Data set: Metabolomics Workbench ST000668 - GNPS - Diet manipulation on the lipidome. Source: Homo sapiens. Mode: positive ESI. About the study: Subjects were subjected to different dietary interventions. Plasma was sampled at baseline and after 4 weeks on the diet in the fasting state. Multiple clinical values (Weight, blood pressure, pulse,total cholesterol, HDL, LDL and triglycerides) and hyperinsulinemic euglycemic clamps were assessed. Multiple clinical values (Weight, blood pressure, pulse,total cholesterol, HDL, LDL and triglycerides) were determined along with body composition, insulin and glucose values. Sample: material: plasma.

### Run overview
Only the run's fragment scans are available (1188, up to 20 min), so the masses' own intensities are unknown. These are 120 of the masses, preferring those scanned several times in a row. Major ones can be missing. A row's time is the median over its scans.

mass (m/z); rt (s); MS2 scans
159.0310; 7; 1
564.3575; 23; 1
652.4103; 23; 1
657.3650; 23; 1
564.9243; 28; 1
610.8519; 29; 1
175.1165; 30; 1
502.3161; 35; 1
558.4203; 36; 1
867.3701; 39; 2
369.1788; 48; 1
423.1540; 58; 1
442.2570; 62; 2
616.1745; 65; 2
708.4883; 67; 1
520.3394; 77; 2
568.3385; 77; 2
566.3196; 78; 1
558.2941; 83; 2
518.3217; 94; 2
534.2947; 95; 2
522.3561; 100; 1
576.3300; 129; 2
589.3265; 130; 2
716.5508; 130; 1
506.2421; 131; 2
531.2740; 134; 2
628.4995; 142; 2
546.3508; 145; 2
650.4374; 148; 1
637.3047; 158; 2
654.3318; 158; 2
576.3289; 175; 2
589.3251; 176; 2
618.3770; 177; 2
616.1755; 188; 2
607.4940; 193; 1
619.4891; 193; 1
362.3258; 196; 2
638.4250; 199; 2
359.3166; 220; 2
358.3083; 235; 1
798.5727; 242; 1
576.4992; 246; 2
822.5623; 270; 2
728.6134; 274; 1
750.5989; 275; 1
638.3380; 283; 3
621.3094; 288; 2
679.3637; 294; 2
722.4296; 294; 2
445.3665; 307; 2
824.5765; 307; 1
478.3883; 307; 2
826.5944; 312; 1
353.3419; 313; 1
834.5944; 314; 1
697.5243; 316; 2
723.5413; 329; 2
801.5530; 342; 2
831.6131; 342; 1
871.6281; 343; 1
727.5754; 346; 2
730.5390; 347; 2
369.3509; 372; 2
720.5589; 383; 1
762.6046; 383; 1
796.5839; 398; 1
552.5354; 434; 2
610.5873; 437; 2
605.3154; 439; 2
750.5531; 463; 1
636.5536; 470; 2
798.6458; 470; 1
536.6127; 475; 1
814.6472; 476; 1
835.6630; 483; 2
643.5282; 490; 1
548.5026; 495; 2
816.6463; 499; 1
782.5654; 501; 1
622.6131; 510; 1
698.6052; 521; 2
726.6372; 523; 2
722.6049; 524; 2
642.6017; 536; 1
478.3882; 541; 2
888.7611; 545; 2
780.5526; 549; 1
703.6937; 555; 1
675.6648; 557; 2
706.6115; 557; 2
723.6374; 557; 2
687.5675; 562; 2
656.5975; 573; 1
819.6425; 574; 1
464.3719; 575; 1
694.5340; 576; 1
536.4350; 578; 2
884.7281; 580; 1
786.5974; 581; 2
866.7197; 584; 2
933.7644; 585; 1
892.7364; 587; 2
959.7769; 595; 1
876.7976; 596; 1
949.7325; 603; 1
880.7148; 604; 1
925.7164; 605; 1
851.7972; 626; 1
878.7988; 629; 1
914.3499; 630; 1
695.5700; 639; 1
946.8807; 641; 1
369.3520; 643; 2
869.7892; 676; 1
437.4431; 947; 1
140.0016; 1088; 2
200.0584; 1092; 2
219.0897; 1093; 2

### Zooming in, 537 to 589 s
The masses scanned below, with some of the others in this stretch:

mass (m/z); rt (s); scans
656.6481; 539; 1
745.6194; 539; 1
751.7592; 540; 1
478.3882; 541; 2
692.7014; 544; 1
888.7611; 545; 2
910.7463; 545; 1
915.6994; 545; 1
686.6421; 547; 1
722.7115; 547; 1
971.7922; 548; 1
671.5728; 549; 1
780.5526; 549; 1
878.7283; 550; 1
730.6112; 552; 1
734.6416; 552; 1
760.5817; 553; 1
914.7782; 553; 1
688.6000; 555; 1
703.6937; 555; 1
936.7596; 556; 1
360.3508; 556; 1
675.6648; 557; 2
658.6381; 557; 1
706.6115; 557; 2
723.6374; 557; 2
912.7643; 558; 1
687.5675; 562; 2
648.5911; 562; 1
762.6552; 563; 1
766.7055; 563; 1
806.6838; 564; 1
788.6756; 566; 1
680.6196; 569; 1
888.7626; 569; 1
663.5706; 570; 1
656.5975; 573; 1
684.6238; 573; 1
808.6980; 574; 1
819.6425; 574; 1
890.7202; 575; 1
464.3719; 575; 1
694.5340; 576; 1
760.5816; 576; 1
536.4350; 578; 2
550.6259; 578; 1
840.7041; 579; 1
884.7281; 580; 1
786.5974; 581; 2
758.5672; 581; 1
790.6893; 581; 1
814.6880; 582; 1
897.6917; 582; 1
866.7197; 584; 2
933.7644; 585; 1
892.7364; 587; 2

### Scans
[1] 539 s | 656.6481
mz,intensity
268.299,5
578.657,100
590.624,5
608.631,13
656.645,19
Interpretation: Tentative formulas, best first: C41H87NO2P+, score 0.11. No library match.

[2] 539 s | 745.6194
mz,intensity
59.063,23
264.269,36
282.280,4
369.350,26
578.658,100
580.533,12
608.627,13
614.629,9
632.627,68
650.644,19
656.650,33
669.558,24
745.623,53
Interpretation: Tentatively the lipid CerP 42:2;O2 (C42H82NO6P, [M+NH4]+).
Peak assignments: 264.269 C18H34N+ | 282.280 C18H36NO+ | 578.658 C40H84N+ | 650.644 C42H84NO3+ (H2NO3P lost) | 669.558 C40H78O5P+ (C2H8N2O lost) | 745.623 C42H86N2O6P+ (precursor)

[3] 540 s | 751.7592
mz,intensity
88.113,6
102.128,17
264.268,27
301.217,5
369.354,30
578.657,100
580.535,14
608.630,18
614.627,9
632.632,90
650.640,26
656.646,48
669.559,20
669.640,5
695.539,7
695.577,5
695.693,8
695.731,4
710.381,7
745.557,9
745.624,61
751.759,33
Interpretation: Fragments with one fitting formula: 102.128 C6H16N+, 88.113 C5H14N+. Formula: undetermined. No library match.

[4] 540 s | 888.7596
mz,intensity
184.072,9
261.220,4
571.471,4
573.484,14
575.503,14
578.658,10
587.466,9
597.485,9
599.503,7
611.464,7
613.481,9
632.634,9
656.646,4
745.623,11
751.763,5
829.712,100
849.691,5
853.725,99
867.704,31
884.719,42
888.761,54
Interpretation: Ion formula probably C55H102NO7+. A better scan would help confirm this.
Peak assignments: 261.220 C18H29O+ | 571.471 C37H63O4+ | 573.484 C37H65O4+ | 575.503 C37H67O4+ | 578.658 C40H84N+ | 587.466 C37H63O5+ | 599.503 C39H67O4+ | 632.634 C42H82NO2+ | 745.623 C46H83NO6+• | 751.763 C53H99O+ | 829.712 C52H95NO6+• | 853.725 C55H97O6+ (H2O + NH3 lost) | 888.761 C55H102NO7+ (precursor)

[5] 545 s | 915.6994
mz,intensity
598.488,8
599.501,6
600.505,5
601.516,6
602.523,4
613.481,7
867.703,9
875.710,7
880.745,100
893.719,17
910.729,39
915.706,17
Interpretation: Composition C57H96NaO7+; not identified further. Another ion of the same compound would help confirm this. Much of the strong signal is not assigned to this ion.

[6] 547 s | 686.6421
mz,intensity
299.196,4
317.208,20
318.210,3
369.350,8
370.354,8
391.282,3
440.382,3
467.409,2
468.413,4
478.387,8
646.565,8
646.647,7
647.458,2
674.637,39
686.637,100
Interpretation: Lipid Cer 43:1;O2 (C43H85NO3, [M+Na]+); chains and positions are not fixed. Another ion of the same compound would help confirm this.

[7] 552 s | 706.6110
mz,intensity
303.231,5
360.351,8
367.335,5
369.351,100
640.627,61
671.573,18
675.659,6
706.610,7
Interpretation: Lipid CE 20:4;O (C47H76O3, [M+NH4]+); chains and positions are not fixed.
Peak assignments: 303.231 C20H31O2+ | 367.335 C27H43+ | 369.351 C27H45+ | 671.573 C47H75O2+ (H2O + NH3 lost) | 706.610 C47H80NO3+ (precursor)

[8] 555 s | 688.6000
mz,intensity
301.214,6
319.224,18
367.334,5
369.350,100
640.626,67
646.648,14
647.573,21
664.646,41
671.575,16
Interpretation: [M+NH4]+ of CE 20:5, C47H74O2 (rule-based lipid annotation).
Peak assignments: 301.214 C20H29O2+ | 367.334 C27H43+ | 369.350 C27H45+ | 647.573 C45H75O2+ (C2H3N lost) | 671.575 C47H75O2+ (NH3 lost)

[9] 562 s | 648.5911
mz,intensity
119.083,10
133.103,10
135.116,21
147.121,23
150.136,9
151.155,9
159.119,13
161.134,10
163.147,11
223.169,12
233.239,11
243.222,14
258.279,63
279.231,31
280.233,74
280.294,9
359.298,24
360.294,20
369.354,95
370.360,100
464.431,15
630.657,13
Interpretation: Ion formula probably C41H78NO4+.

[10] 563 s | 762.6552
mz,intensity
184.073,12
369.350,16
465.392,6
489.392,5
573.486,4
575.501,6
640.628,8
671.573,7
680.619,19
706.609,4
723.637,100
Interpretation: Ion formula probably C47H88NO6+.
Peak assignments: 369.350 C27H45+ | 465.392 C29H53O4+ | 489.392 C31H53O4+ | 573.486 C37H65O4+ | 575.501 C37H67O4+ | 640.628 C40H82NO4+ | 680.619 C42H82NO5+ (C5H6O lost)

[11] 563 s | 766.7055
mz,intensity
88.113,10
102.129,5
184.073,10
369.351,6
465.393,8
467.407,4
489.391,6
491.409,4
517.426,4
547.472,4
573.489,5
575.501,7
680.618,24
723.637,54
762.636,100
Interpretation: Fragments with one fitting formula: 102.129 C6H16N+, 88.113 C5H14N+. Formula: undetermined. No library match.

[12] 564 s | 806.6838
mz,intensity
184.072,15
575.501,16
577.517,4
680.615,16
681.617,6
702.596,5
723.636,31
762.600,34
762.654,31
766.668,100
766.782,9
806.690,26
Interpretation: Ion formula probably C49H92NO7+. Another ion of the same compound would help confirm this.
Peak assignments: 575.501 C37H67O4+ | 577.517 C37H69O4+ | 680.615 C42H82NO5+ | 762.654 C47H88NO6+ (C2H4O lost) | 806.690 C49H92NO7+ (precursor)

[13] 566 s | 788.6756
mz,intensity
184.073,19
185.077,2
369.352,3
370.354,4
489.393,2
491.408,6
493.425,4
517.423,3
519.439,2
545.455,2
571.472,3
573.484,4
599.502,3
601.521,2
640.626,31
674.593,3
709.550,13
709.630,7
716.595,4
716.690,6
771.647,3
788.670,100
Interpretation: Formula only (level 4): ion C49H90NO6+; adduct uncertain.
Peak assignments: 369.352 C27H45+ | 489.393 C31H53O4+ | 491.408 C31H55O4+ | 493.425 C31H57O4+ | 517.423 C33H57O4+ | 519.439 C33H59O4+ | 545.455 C35H61O4+ | 571.472 C37H63O4+ | 573.484 C37H65O4+ | 599.502 C39H67O4+ | 601.521 C39H69O4+ | 640.626 C40H82NO4+ | 709.630 C44H85O6+ (C5H5N lost) | 716.595 C45H80O6+• | 716.690 C47H90NO3+ (C2O3 lost) | 771.647 C49H87O6+ (NH3 lost) | 788.670 C49H90NO6+ (precursor)

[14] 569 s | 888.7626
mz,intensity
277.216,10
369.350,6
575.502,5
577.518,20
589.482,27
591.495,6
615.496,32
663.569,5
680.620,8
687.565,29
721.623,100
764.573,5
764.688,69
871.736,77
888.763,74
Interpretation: Composition C55H102NO7+; not identified further. Class: Glycerolipids.
Peak assignments: 277.216 C18H29O2+ | 369.350 C27H45+ | 575.502 C37H67O4+ | 577.518 C37H69O4+ | 589.482 C37H65O5+ | 591.495 C37H67O5+ | 615.496 C39H67O5+ | 680.620 C42H82NO5+ | 721.623 C44H83NO6+• | 871.736 C55H99O7+ (NH3 lost) | 888.763 C55H102NO7+ (precursor)

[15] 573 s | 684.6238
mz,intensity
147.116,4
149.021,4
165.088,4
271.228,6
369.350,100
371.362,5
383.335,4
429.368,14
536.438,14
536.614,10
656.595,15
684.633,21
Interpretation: Tentatively the lipid CE 18:1;O (C45H78O3, [M+NH4]+).
Peak assignments: 147.116 C11H15+ | 369.350 C27H45+ | 536.614 C37H78N+ | 656.595 C43H78NO3+ (C2H4 lost) | 684.633 C45H82NO3+ (precursor)

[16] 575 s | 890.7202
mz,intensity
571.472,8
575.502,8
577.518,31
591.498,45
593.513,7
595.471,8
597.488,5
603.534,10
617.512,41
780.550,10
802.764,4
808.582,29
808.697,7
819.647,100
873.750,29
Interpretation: Ion formula probably C57H96NO6+.
Peak assignments: 571.472 C37H63O4+ | 575.502 C37H67O4+ | 577.518 C37H69O4+ | 591.498 C37H67O5+ | 593.513 C37H69O5+ | 595.471 C39H63O4+ | 597.488 C39H65O4+ | 603.534 C39H71O4+ | 617.512 C39H69O5+ | 808.697 C56H90NO2+ | 819.647 C53H87O6+ (C4H9N lost)

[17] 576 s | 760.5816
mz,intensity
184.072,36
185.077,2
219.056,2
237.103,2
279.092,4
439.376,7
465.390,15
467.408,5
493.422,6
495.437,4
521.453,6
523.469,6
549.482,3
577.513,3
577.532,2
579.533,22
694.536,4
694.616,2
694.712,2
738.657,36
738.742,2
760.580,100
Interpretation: PC 34:1, C42H82NO8P, [M+H]+; phosphatidylcholine by its class-specific fragments.
Peak assignments: 184.072 C5H15NO4P+ | 439.376 C27H51O4+ | 465.390 C29H53O4+ | 467.408 C29H55O4+ | 493.422 C31H57O4+ | 495.437 C31H59O4+ | 521.453 C33H61O4+ | 523.469 C33H63O4+ | 579.533 C37H71O4+ | 694.536 C37H77NO8P+ (C5H6 lost) | 760.580 C42H83NO8P+ (precursor)

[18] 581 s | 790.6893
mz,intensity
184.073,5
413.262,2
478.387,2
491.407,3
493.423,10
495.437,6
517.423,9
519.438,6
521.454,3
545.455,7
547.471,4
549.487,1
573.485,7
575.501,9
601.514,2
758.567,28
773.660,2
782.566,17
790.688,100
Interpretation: triacylglycerol; TG 46:3; C49H88O6; [M+NH4]+.
Peak assignments: 478.387 C29H52NO4+ | 491.407 C31H55O4+ | 493.423 C31H57O4+ | 495.437 C31H59O4+ | 517.423 C33H57O4+ | 519.438 C33H59O4+ | 521.454 C33H61O4+ | 545.455 C35H61O4+ | 547.471 C35H63O4+ | 549.487 C35H65O4+ | 573.485 C37H65O4+ | 575.501 C37H67O4+ | 601.514 C39H69O4+ | 773.660 C49H89O6+ (NH3 lost) | 790.688 C49H92NO6+ (precursor)

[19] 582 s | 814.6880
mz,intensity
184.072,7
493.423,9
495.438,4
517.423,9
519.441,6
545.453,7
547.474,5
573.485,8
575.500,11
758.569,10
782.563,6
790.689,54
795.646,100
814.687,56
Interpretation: Ion formula probably C51H92NO6+.

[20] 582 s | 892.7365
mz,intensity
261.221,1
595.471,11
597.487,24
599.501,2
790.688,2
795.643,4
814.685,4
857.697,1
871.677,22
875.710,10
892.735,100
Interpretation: [M+NH4]+ of TG 54:8, C57H94O6 (rule-based lipid annotation).
Peak assignments: 261.221 C18H29O+ | 595.471 C39H63O4+ | 597.487 C39H65O4+ | 599.501 C39H67O4+ | 795.643 C51H87O6+ (C6H11N lost) | 857.697 C57H93O5+ (H2O + NH3 lost) | 875.710 C57H95O6+ (NH3 lost) | 892.735 C57H98NO6+ (precursor)

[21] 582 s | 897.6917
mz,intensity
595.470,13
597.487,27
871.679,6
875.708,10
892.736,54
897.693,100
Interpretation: Elutes with scan 20, and the two masses fit one molecule, C57H94O6, as [M+NH4]+ there and [M+Na]+ here. The ion is then C57H94NaO6+.

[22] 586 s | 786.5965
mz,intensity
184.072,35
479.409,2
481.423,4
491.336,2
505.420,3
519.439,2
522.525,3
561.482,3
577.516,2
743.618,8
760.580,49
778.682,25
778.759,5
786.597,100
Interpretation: Fragments are those of a phosphatidylcholine. Mass fits PC 36:2, C44H84NO8P, as [M+H]+. Sum composition; the individual chains are not resolved.
Peak assignments: 184.072 C5H15NO4P+ | 479.409 C30H55O4+ | 481.423 C30H57O4+ | 519.439 C33H59O4+ | 522.525 C34H68NO2+ | 577.516 C37H69O4+ | 760.580 C42H83NO8P+ (C2H2 lost) | 786.597 C44H85NO8P+ (precursor)

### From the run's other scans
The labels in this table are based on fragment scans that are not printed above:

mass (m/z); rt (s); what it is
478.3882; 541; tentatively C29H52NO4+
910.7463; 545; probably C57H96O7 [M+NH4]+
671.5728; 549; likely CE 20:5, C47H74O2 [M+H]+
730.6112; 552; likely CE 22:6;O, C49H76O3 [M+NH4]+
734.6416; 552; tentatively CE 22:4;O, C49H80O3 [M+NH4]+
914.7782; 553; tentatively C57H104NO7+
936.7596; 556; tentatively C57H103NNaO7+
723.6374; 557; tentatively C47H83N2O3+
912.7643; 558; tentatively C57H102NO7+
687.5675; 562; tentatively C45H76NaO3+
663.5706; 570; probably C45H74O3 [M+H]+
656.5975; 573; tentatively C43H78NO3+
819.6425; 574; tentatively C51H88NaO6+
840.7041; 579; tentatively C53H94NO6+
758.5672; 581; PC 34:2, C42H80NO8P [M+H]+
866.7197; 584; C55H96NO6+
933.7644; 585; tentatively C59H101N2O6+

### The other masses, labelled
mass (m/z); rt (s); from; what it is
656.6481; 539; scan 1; not assigned
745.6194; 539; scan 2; tentatively CerP 42:2;O2, C42H82NO6P [M+NH4]+
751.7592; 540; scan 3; not assigned
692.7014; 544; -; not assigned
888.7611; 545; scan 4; tentatively C55H102NO7+
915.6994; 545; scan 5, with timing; probably [M+Na]+ of the molecule that gives 910.7463 (C57H96O7)
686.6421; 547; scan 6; likely Cer 43:1;O2, C43H85NO3 [M+Na]+
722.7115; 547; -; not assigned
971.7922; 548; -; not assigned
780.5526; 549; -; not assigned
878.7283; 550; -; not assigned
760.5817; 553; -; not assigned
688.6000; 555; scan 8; CE 20:5, C47H74O2 [M+NH4]+
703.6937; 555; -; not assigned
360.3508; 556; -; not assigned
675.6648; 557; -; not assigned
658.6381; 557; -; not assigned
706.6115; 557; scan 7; CE 20:4;O, C47H76O3 [M+NH4]+
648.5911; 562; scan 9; tentatively C41H78NO4+
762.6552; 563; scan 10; tentatively C47H88NO6+
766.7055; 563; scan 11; not assigned
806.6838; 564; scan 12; tentatively C49H92NO7+
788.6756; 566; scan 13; C49H90NO6+
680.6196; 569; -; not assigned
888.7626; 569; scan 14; C55H102NO7+
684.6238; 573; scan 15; tentatively CE 18:1;O, C45H78O3 [M+NH4]+
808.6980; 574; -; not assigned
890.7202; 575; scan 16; tentatively C57H96NO6+
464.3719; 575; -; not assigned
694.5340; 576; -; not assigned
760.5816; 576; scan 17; PC 34:1, C42H82NO8P [M+H]+
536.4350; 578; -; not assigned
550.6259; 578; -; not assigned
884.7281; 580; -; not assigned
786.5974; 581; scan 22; PC 36:2, C44H84NO8P [M+H]+
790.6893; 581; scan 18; TG 46:3, C49H88O6 [M+NH4]+
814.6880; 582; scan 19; tentatively C51H92NO6+
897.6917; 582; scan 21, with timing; probably [M+Na]+ of the molecule that gives 892.7364 (TG 54:8)
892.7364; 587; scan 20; TG 54:8, C57H94O6 [M+NH4]+

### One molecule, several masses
- At 545 s, 2 masses probably come from one molecule, C57H96O7: 910.7463 [M+NH4]+ and 915.6994 [M+Na]+.
- At 587 s, 2 masses probably come from one molecule, TG 54:8 (C57H94O6): 892.7364 [M+NH4]+ and 897.6917 [M+Na]+.